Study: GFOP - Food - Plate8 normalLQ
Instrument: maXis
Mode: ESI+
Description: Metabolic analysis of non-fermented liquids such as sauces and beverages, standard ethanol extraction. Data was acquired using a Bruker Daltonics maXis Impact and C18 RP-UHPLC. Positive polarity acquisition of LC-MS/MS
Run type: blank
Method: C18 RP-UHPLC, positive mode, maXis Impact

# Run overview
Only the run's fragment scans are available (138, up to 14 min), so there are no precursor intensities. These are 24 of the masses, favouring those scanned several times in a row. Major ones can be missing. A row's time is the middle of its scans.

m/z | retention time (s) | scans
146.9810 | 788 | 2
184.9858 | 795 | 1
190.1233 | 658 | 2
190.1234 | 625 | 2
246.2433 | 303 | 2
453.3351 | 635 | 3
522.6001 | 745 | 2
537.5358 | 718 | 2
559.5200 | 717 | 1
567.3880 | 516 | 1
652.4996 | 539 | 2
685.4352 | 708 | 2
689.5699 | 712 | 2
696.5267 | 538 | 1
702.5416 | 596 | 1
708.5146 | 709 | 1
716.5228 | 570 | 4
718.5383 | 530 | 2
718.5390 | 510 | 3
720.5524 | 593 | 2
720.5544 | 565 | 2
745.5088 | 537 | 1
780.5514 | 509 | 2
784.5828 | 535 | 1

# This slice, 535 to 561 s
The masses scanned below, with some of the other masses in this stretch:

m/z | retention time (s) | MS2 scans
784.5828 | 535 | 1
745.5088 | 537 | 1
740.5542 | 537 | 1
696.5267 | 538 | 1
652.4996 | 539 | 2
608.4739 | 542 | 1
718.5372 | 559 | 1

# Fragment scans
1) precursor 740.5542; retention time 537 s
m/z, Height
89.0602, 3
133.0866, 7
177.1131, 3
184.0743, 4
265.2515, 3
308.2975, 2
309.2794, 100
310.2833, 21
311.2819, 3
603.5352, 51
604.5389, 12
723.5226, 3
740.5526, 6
Ion C38H78NO12+, likely [M+NH4]+ of C38H74O12; structure open. (p = 0.91).
Annotated peaks: 133.0866 C6H13O3+; 309.2794 C20H37O2+; 740.5526 C38H78NO12+ precursor
Chance of each structure for C38H74O12 [M+NH4]+: CCCCCCCCC=CCCCCCCCC(=O)OCCOCCOCCOCCOCCOCCOCCOCCOCCOCCO (in silico) 22%; other 78%

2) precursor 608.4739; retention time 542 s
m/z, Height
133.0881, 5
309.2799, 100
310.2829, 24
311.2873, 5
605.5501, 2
Ion C32H66NO9+, likely [M+NH4]+ of C32H62O9; structure open. (p = 0.99).
Annotated peaks: 309.2799 C20H37O2+
Chance of each structure for C32H62O9 [M+NH4]+: CCCCCCCCC=CCCCCCCCC(=O)OCCOCCOCCOCCOCCOCCOCCO (in silico) 19%; other 81%

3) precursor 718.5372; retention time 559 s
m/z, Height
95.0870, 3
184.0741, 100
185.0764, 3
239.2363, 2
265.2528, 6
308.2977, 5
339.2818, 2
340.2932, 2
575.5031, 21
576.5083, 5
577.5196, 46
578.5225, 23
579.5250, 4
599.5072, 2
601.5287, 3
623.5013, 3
Ion formula C39H77NO8P+; adduct and structure open. (p = 0.99). Class: Glycerophospholipids.
Annotated peaks: 184.0741 C5H15NO4P+; 265.2528 C18H33O+; 575.5031 C37H67O4+; 577.5196 C37H69O4+ (loss of C2H8NO4P)

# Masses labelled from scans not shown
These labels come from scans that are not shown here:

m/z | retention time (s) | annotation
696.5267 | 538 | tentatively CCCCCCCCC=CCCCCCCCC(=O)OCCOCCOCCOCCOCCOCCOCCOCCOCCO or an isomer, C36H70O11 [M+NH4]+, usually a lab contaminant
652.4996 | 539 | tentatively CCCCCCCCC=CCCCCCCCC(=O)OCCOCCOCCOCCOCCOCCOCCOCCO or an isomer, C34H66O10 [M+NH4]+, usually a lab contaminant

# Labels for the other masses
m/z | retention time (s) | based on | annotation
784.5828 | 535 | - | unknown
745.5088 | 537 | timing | probably [M+Na]+ of the molecule that gives 740.5542 (C38H74O12)
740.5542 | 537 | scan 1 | probably C38H74O12 [M+NH4]+
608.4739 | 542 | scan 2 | probably C32H62O9 [M+NH4]+
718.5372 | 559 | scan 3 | C39H77NO8P+

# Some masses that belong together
- At 537 s, 2 masses probably come from one molecule, C38H74O12: 740.5542 [M+NH4]+ and 745.5088 [M+Na]+.